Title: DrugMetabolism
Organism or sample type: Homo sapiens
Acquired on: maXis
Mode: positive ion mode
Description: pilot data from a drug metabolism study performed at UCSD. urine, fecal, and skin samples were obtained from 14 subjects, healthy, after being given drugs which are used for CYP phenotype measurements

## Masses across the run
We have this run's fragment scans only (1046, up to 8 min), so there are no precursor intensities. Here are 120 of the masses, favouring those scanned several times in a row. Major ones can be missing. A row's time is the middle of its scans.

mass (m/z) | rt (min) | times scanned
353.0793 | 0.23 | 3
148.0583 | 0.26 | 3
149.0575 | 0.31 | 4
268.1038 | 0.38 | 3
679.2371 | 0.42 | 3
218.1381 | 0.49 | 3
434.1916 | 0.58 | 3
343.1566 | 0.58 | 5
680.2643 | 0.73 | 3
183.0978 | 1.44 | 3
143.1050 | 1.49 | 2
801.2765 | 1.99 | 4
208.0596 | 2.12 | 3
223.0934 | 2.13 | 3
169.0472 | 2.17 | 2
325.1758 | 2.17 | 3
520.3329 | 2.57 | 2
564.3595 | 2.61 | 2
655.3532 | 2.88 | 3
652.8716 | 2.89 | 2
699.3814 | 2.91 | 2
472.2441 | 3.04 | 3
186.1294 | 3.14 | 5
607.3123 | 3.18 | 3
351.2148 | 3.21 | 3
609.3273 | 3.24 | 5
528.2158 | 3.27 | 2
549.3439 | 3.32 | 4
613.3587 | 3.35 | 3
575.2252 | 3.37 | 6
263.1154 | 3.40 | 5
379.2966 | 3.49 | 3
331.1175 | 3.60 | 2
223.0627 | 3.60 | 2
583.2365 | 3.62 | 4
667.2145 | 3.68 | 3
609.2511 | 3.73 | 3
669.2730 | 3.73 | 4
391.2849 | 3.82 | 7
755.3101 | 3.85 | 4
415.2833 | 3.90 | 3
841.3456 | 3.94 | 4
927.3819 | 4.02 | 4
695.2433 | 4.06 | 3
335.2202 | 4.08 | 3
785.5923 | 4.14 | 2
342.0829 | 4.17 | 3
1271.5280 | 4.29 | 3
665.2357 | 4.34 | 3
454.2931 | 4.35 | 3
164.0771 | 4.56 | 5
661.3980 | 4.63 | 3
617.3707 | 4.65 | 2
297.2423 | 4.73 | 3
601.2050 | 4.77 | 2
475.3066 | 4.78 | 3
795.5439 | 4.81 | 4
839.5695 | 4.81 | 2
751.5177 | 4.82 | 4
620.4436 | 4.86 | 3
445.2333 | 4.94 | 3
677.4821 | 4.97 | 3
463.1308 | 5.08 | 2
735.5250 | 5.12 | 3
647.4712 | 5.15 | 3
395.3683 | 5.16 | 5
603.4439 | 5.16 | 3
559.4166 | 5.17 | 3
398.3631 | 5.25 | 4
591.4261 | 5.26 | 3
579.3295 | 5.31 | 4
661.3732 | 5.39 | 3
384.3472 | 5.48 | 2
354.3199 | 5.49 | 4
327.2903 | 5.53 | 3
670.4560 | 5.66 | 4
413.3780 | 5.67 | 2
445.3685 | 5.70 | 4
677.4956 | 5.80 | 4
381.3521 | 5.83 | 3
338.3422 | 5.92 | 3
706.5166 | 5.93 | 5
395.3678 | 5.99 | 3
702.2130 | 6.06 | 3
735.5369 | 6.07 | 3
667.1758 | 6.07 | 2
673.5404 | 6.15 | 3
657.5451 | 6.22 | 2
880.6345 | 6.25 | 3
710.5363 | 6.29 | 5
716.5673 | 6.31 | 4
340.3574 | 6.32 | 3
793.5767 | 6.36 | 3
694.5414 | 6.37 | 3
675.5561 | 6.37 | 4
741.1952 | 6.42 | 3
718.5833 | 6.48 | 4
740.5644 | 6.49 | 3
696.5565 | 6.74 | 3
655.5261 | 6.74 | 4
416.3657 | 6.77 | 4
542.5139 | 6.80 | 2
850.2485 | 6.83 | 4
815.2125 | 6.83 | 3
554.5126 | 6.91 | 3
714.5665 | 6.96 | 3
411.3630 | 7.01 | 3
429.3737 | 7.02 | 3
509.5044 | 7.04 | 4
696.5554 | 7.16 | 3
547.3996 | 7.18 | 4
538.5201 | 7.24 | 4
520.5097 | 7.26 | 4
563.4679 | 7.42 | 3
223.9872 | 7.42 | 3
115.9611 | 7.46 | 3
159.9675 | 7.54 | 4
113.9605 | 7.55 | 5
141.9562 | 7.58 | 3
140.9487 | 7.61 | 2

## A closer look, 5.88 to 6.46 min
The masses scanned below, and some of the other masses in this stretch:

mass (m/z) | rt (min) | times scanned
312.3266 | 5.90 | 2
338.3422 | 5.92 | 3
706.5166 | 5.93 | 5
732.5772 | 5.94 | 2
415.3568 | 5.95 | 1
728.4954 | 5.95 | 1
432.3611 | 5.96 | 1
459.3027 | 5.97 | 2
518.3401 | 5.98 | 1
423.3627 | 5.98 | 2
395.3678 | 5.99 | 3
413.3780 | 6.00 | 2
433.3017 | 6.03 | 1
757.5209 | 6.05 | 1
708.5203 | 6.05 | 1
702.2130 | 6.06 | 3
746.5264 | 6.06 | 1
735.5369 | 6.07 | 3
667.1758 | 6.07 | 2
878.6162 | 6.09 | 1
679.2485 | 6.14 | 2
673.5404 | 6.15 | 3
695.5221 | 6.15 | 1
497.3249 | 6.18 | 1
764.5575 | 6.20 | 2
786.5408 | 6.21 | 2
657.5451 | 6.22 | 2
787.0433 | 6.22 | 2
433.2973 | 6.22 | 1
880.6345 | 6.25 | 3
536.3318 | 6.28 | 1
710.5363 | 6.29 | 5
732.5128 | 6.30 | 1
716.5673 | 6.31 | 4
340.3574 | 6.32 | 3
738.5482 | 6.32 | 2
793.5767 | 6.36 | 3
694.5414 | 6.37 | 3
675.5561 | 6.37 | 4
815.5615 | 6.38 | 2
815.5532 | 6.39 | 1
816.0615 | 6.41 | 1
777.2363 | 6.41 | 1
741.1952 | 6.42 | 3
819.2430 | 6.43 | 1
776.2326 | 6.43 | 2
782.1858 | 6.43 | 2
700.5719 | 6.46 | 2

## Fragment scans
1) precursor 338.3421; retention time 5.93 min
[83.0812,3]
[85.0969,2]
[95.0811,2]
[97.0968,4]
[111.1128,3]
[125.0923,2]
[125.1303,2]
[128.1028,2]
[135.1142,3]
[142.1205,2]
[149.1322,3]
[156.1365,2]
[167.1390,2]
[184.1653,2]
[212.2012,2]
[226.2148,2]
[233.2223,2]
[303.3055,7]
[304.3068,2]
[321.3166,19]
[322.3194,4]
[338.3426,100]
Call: Tentatively the lipid FA 22:1 amide (C22H43NO, [M+H]+).
Peaks:
- 125.1303 = C9H17+
- 142.1205 = C8H16NO+ loss of C14H28
- 149.1322 = C11H17+
- 156.1365 = C9H18NO+ loss of C13H26
- 212.2012 = C13H26NO+ loss of C9H18
- 226.2148 = C14H28NO+ loss of C8H16
- 303.3055 = C22H39+ loss of H2O + NH3
- 321.3166 = C22H41O+ loss of NH3
- 338.3426 = C22H44NO+ precursor

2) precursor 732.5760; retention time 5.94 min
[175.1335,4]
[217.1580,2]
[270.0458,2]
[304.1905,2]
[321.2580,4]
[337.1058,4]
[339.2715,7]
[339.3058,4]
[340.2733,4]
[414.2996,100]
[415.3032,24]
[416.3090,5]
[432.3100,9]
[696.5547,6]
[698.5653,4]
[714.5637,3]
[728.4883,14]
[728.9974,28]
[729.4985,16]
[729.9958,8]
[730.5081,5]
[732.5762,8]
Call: Likely formula C44H77NO7 ([M+H]+, ion C44H78NO7+). Class: Steroids and steroid derivatives.
Structure candidates for C44H77NO7 [M+H]+, most likely first:
- 19% CCCCCCC(O)CCCCCCCCCCC(=O)OC1CCC2(C)C(CCC3C2CC(O)C2(C)C(C(C)CCC(=O)NCC(=O)O)CCC32)C1 (in silico)
- 81% something else
Peaks:
- 175.1335 = C9H19O3+
- 339.3058 = C25H39+
- 414.2996 = C26H40NO3+
- 432.3100 = C26H42NO4+
- 696.5547 = C44H74NO5+ loss of 2 H2O
- 732.5762 = C44H78NO7+ precursor

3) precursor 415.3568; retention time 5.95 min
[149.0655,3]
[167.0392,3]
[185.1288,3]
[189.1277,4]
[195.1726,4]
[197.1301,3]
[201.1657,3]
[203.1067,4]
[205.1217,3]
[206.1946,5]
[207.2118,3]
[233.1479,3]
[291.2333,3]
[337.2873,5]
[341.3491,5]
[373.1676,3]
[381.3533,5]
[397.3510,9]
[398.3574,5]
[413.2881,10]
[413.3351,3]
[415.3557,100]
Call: Ion formula probably C28H47O2+. A better scan would help confirm this.

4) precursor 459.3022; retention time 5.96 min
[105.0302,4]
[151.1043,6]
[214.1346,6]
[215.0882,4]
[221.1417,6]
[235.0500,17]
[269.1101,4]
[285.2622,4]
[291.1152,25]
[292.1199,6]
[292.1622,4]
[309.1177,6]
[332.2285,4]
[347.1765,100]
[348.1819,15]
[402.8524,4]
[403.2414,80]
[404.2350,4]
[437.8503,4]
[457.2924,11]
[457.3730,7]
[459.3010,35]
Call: Tentatively bis(2,4-ditert-butylphenyl) hydrogen phosphite, CC(C)(C)c1ccc(OP(O)Oc2ccc(C(C)(C)C)cc2C(C)(C)C)c(C(C)(C)C)c1 (C28H43O3P, [M+H]+).
Structure candidates for C28H43O3P [M+H]+, most likely first:
- 50% bis(2,4-ditert-butylphenyl) hydrogen phosphite, CC(C)(C)c1ccc(OP(O)Oc2ccc(C(C)(C)C)cc2C(C)(C)C)c(C(C)(C)C)c1
- 3% bis(2,6-ditert-butylphenyl) hydrogen phosphite, CC(C)(C)c1cccc(C(C)(C)C)c1OP(O)Oc1c(C(C)(C)C)cccc1C(C)(C)C
- 47% something else
Peaks:
- 235.0500 = C12H12O3P+
- 291.1152 = C16H20O3P+ loss of C12H24
- 347.1765 = C20H28O3P+ loss of C8H16
- 403.2414 = C24H36O3P+ loss of C4H8
- 459.3010 = C28H44O3P+ precursor

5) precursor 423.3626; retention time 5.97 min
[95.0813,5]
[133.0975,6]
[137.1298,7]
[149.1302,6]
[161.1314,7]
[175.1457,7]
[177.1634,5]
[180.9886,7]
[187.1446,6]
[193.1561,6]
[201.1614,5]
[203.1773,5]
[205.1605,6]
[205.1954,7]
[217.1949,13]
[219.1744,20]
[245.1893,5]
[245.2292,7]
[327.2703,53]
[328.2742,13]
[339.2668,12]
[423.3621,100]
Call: The ion is C30H47O+. A better scan would help confirm this.
Peaks:
- 149.1302 = C11H17+
- 161.1314 = C12H17+
- 175.1457 = C13H19+
- 177.1634 = C13H21+
- 193.1561 = C13H21O+
- 201.1614 = C15H21+
- 203.1773 = C15H23+
- 205.1954 = C15H25+
- 217.1949 = C16H25+
- 219.1744 = C15H23O+
- 245.1893 = C17H25O+ loss of C13H22
- 327.2703 = C23H35O+ loss of C7H12
- 339.2668 = C24H35O+ loss of C6H12
- 423.3621 = C30H47O+ precursor

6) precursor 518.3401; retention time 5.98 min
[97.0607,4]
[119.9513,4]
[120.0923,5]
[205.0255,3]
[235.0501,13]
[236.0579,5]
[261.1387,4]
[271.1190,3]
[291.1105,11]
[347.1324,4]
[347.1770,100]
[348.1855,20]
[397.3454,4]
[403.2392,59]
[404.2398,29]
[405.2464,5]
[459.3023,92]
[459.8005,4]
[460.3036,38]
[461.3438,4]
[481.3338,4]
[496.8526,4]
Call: Likely formula C30H45O4P ([M+NH4]+, ion C30H49NO4P+).
Structure candidates for C30H45O4P [M+NH4]+, most likely first:
- 19% CC(=O)OP(Oc1ccc(C(C)(C)C)cc1C(C)(C)C)Oc1ccc(C(C)(C)C)cc1C(C)(C)C (in silico)
- 81% something else
Peaks:
- 235.0501 = C12H12O3P+
- 291.1105 = C16H20O3P+
- 347.1770 = C20H28O3P+ loss of C10H21NO
- 397.3454 = C28H45O+ loss of C2H4NO3P
- 403.2392 = C24H36O3P+ loss of C6H13NO
- 459.3023 = C28H44O3P+ loss of C2H5NO

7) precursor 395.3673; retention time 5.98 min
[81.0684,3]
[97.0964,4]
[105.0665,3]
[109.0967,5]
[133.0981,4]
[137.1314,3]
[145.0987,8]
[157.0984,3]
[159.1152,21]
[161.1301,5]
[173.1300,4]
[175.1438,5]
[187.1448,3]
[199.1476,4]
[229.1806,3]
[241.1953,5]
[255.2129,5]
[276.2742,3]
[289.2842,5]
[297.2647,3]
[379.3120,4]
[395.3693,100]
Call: Ion formula probably C29H47+.

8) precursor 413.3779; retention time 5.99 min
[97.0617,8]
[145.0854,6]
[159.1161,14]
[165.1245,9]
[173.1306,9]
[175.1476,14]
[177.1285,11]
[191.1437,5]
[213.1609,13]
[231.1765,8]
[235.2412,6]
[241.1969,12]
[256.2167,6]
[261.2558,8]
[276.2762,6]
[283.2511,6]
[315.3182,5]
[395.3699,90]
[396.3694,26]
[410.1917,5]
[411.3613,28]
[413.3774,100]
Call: Ion formula probably C29H49O+.

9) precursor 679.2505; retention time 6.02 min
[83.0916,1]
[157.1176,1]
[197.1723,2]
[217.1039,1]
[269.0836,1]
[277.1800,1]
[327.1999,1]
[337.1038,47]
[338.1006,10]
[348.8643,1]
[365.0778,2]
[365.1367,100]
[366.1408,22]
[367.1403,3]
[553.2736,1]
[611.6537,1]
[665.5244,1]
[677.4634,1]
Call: Tentative formulas, best first: C40H39O10+, score 0.18; C38H40NaO10+, score 0.14.

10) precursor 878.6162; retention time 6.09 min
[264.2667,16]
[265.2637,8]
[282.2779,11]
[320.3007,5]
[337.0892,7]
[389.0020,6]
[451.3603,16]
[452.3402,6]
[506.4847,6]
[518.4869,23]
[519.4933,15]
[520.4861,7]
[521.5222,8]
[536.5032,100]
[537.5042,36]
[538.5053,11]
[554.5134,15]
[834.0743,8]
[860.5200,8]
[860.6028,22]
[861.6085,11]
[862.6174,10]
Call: Tentatively the lipid Hex2Cer 34:1;O3 (C46H87NO14, [M+H]+). A better scan would help confirm this.
Peaks:
- 264.2667 = C18H34N+
- 282.2779 = C18H36NO+
- 337.0892 = C16H17O8+
- 451.3603 = C24H51O7+
- 518.4869 = C34H64NO2+
- 521.5222 = C35H69O2+
- 536.5032 = C34H66NO3+
- 554.5134 = C34H68NO4+
- 860.6028 = C46H86NO13+ loss of H2O

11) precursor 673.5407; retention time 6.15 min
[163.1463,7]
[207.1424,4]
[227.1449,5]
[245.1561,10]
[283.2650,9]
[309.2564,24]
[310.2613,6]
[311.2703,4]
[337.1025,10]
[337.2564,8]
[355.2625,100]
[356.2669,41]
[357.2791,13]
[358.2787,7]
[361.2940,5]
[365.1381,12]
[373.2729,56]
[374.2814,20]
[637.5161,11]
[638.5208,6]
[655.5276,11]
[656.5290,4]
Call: Likely formula C42H72O6 ([M+H]+, ion C42H73O6+). Class: Steroids and steroid derivatives.
Peaks:
- 163.1463 = C12H19+
- 309.2564 = C23H33+
- 337.2564 = C17H37O6+
- 355.2625 = C24H35O2+
- 357.2791 = C24H37O2+
- 361.2940 = C20H41O5+
- 373.2729 = C24H37O3+
- 637.5161 = C42H69O4+ loss of 2 H2O
- 655.5276 = C42H71O5+ loss of H2O

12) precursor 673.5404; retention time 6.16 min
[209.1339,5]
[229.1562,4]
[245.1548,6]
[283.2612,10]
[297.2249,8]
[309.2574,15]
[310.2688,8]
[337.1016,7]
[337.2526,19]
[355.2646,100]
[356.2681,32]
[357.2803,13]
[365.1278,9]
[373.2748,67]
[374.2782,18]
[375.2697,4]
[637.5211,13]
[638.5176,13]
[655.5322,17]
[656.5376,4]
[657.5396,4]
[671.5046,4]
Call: Likely formula C42H72O6 ([M+H]+, ion C42H73O6+). Class: Steroids and steroid derivatives.
Peaks:
- 245.1548 = C16H21O2+
- 283.2612 = C18H35O2+
- 309.2574 = C23H33+
- 337.2526 = C24H33O+
- 355.2646 = C24H35O2+
- 357.2803 = C24H37O2+
- 373.2748 = C24H37O3+
- 375.2697 = C20H39O6+
- 637.5211 = C42H69O4+ loss of 2 H2O
- 655.5322 = C42H71O5+ loss of H2O

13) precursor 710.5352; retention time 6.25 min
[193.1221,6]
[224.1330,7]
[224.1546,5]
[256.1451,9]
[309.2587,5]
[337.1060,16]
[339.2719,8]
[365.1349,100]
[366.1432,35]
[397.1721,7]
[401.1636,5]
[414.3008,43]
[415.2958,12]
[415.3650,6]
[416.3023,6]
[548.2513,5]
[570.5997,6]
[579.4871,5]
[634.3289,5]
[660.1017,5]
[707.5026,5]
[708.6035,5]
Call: Ion formula probably C44H72NO6+.
Structure candidates for C44H71NO6 [M+H]+, most likely first:
- 15% CCC=CCC=CCC=CCCCCCCCC(=O)OC1CCC2(C)C(CCC3C2CC(O)C2(C)C(C(C)CCC(=O)NCC(=O)O)CCC32)C1
- 85% something else
Peaks:
- 193.1221 = C12H17O2+
- 309.2587 = C23H33+
- 337.1060 = C20H17O5+
- 365.1349 = C22H21O5+
- 414.3008 = C26H40NO3+
- 416.3023 = C22H42NO6+
- 579.4871 = C43H63+

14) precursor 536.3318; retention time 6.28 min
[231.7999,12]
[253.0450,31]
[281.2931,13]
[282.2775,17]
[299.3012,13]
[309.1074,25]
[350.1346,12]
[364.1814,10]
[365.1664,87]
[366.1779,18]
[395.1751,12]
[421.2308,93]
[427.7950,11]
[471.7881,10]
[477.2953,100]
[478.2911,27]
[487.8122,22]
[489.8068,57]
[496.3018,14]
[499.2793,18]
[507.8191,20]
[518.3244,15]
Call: Tentative formulas, best first: C28H46N3O7+, score 0.16.

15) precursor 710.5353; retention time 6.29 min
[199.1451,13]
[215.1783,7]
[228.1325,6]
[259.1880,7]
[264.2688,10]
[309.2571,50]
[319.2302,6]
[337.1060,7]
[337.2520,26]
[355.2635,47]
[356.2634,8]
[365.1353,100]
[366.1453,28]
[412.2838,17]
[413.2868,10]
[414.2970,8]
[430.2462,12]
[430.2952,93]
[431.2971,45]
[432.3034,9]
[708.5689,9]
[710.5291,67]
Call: Likely formula C44H71NO6 ([M+H]+, ion C44H72NO6+). Class: Steroids and steroid derivatives.
Structure candidates for C44H71NO6 [M+H]+, most likely first:
- 17% CCCCCC=CCC=CCCCCCCCC(=O)OC1CCC2(C)C(CCC3C2CC(=O)C2(C)C(C(C)CCC(=O)NCC(=O)O)CCC32)C1 (in silico)
- 83% something else
Peaks:
- 199.1451 = C15H19+
- 215.1783 = C16H23+
- 259.1880 = C14H27O4+
- 264.2688 = C18H34N+
- 309.2571 = C23H33+
- 337.1060 = C20H17O5+
- 337.2520 = C24H33O+
- 355.2635 = C24H35O2+
- 365.1353 = C22H21O5+
- 412.2838 = C26H38NO3+
- 413.2868 = C23H41O6+
- 414.2970 = C26H40NO3+
- 430.2952 = C26H40NO4+
- 710.5291 = C44H72NO6+ precursor

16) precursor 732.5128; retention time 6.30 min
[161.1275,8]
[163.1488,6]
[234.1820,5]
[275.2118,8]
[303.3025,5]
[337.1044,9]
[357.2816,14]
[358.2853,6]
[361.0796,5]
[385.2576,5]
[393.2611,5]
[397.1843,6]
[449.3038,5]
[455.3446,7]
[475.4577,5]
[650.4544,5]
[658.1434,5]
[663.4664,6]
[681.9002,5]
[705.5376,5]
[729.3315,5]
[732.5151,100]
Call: Elutes with scan 15, and the two masses fit one molecule, C44H71NO6, as [M+H]+ there and [M+Na]+ here. The ion is then C44H71NNaO6+.

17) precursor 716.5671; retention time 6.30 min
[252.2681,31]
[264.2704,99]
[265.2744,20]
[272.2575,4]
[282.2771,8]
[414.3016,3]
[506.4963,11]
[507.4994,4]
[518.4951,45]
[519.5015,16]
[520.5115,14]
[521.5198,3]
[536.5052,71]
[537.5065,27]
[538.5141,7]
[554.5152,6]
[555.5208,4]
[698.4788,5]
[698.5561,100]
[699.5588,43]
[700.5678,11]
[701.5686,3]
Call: Likely formula C40H77NO9 ([M+H]+, ion C40H78NO9+). Class: Sphingolipids.
Peaks:
- 252.2681 = C17H34N+
- 272.2575 = C16H34NO2+
- 282.2771 = C18H36NO+
- 506.4963 = C33H64NO2+
- 518.4951 = C34H64NO2+ loss of C6H14O7
- 520.5115 = C34H66NO2+ loss of C6H12O7
- 536.5052 = C34H66NO3+ loss of C6H12O6
- 538.5141 = C34H68NO3+ loss of C6H10O6
- 554.5152 = C34H68NO4+ loss of C6H10O5
- 698.5561 = C40H76NO8+ loss of H2O

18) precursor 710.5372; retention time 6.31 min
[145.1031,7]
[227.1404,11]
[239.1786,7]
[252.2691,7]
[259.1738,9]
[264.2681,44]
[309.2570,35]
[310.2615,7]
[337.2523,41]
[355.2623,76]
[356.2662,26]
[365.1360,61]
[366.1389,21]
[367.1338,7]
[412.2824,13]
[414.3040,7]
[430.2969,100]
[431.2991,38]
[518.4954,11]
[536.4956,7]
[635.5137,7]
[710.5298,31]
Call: Likely formula C44H71NO6 ([M+H]+, ion C44H72NO6+). Class: Steroids and steroid derivatives.
Structure candidates for C44H71NO6 [M+H]+, most likely first:
- 17% CCCCCC=CCC=CCCCCCCCC(=O)OC1CCC2(C)C(CCC3C2CC(=O)C2(C)C(C(C)CCC(=O)NCC(=O)O)CCC32)C1 (in silico)
- 83% something else
Peaks:
- 227.1404 = C16H19O+
- 239.1786 = C18H23+
- 252.2691 = C17H34N+
- 264.2681 = C18H34N+
- 309.2570 = C23H33+
- 337.2523 = C24H33O+
- 355.2623 = C24H35O2+
- 365.1360 = C22H21O5+
- 412.2824 = C26H38NO3+
- 430.2969 = C26H40NO4+
- 518.4954 = C34H64NO2+ loss of C10H8O4
- 536.4956 = C34H66NO3+ loss of C10H6O3
- 710.5298 = C44H72NO6+ precursor

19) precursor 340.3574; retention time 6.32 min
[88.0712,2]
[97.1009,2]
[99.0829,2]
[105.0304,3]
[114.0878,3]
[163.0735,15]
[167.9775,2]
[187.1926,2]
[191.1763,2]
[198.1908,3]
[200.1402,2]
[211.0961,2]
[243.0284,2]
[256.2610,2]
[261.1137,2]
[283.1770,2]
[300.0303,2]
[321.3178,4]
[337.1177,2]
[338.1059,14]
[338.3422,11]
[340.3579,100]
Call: Ion formula probably C22H46NO+. A better scan would help confirm this.

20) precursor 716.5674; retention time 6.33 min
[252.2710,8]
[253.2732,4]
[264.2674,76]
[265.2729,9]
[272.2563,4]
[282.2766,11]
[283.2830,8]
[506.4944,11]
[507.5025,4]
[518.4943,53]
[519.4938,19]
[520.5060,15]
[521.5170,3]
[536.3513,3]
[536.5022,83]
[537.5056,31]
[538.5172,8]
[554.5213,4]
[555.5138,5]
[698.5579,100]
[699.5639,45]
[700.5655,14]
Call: Likely formula C40H77NO9 ([M+H]+, ion C40H78NO9+). Class: Sphingolipids.
Peaks:
- 264.2674 = C18H34N+
- 282.2766 = C18H36NO+
- 506.4944 = C33H64NO2+
- 518.4943 = C34H64NO2+ loss of C6H14O7
- 519.4938 = C38H63+
- 520.5060 = C34H66NO2+ loss of C6H12O7
- 536.5022 = C34H66NO3+ loss of C6H12O6
- 538.5172 = C34H68NO3+ loss of C6H10O6
- 554.5213 = C38H68NO+
- 555.5138 = C38H67O2+
- 698.5579 = C40H76NO8+ loss of H2O

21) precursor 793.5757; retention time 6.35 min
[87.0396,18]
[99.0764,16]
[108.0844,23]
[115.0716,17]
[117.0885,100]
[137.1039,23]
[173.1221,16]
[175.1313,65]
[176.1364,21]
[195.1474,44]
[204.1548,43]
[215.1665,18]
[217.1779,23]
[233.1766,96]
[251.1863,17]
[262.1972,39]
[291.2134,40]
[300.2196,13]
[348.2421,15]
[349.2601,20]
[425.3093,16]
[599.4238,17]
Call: Ion formula probably C46H82O8P+. Another ion of the same compound would help confirm this. Some main peaks are unassigned, so the spectrum may be mixed.

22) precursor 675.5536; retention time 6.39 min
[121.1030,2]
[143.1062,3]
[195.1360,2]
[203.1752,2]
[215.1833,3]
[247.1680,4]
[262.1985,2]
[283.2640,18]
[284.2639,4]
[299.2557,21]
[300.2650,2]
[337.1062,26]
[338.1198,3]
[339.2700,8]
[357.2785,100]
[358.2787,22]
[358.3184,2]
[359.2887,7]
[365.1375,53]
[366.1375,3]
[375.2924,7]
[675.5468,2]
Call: Ion formula probably C42H75O6+.
Structure candidates for C42H74O6 [M+H]+, most likely first:
- 7% CCCCCCC(O)CCCCCCCCCCC(=O)OC1CCC2(C)C(CCC3C2CC(O)C2(C)C(C(C)CCC(=O)O)CCC32)C1 (in silico)
- 4% CCCCCCC(O)CCCCCCCCCCC(=O)OC1CCC2(C)C(C1)CC(O)C1C2CCC2(C)C(C(C)CCC(=O)O)CCC12 (in silico)
- 89% something else
Peaks:
- 283.2640 = C18H35O2+
- 299.2557 = C18H35O3+
- 339.2700 = C24H35O+
- 357.2785 = C24H37O2+
- 675.5468 = C42H75O6+ precursor

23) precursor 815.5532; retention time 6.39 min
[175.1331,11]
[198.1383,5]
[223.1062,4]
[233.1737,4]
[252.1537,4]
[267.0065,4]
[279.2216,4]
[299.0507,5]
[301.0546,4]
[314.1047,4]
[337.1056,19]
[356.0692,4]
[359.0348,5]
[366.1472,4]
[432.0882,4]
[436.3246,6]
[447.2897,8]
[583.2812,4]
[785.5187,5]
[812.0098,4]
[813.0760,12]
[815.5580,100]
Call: Ion formula probably C46H81NaO8P+. Another ion of the same compound would help confirm this.

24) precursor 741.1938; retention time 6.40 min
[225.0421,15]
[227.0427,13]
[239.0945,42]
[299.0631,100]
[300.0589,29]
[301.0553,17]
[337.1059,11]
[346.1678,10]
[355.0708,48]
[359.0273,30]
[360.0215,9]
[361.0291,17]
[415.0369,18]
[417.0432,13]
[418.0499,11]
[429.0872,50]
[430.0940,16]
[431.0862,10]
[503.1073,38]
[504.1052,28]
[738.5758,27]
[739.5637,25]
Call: Likely siloxane background ion. A better scan would help confirm this.

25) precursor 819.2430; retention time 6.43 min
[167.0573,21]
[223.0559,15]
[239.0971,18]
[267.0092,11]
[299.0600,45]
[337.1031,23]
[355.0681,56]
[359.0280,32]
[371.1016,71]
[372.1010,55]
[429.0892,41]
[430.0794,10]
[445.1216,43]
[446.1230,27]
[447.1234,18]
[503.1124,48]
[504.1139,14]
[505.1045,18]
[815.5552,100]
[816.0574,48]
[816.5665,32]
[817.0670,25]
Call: Likely siloxane background ion. A better scan would help confirm this.

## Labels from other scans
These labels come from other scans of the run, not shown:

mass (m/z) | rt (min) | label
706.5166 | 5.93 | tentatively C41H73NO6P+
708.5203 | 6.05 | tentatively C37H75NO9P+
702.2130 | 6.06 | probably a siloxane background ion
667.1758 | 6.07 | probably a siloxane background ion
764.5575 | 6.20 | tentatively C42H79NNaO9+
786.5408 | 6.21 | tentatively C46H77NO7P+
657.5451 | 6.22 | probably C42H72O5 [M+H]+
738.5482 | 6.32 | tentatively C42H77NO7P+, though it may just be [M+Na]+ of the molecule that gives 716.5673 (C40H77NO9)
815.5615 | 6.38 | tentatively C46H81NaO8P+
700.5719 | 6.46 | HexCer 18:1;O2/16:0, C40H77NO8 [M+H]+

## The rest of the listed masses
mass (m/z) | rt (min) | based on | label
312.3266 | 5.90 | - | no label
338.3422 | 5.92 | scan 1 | tentatively FA 22:1 amide, C22H43NO [M+H]+, usually a lab contaminant
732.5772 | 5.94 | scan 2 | probably C44H77NO7 [M+H]+
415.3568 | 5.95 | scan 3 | tentatively C28H47O2+
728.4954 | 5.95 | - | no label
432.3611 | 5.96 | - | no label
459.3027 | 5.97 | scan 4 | tentatively bis(2,4-ditert-butylphenyl) hydrogen phosphite, C28H43O3P [M+H]+, usually a lab contaminant
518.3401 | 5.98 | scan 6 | probably C30H45O4P [M+NH4]+
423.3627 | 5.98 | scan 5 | probably C30H47O+
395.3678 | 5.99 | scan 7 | tentatively C29H47+
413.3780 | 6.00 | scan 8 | tentatively C29H49O+
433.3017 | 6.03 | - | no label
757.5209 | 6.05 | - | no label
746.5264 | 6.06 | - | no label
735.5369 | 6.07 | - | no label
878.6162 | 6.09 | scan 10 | tentatively Hex2Cer 34:1;O3, C46H87NO14 [M+H]+
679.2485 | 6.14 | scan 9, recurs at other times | no label (perhaps background, or a peak's tail)
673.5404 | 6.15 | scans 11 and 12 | probably C42H72O6 [M+H]+
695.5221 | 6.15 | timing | probably [M+Na]+ of the molecule that gives 673.5404 (C42H72O6)
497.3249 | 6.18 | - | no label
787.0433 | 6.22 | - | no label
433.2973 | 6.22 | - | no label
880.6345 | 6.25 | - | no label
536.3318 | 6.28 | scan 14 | no label
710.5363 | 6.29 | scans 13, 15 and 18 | probably C44H71NO6 [M+H]+
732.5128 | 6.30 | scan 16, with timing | probably [M+Na]+ of the molecule that gives 710.5363 (C44H71NO6)
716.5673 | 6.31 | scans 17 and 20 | probably C40H77NO9 [M+H]+
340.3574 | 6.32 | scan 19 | tentatively C22H46NO+
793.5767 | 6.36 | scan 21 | tentatively C46H82O8P+ (the spectrum may be mixed)
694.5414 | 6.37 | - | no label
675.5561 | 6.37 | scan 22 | tentatively C42H75O6+
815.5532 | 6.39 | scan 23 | tentatively C46H81NaO8P+
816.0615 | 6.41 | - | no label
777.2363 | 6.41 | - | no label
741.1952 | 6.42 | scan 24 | probably a siloxane background ion
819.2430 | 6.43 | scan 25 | probably a siloxane background ion
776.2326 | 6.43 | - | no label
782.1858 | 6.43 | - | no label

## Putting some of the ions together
- At 6.15 min, 2 masses probably come from one molecule, C42H72O6: 673.5404 [M+H]+ and 695.5221 [M+Na]+.
- At 6.29 min, 2 masses probably come from one molecule, C44H71NO6: 710.5363 [M+H]+ and 732.5128 [M+Na]+.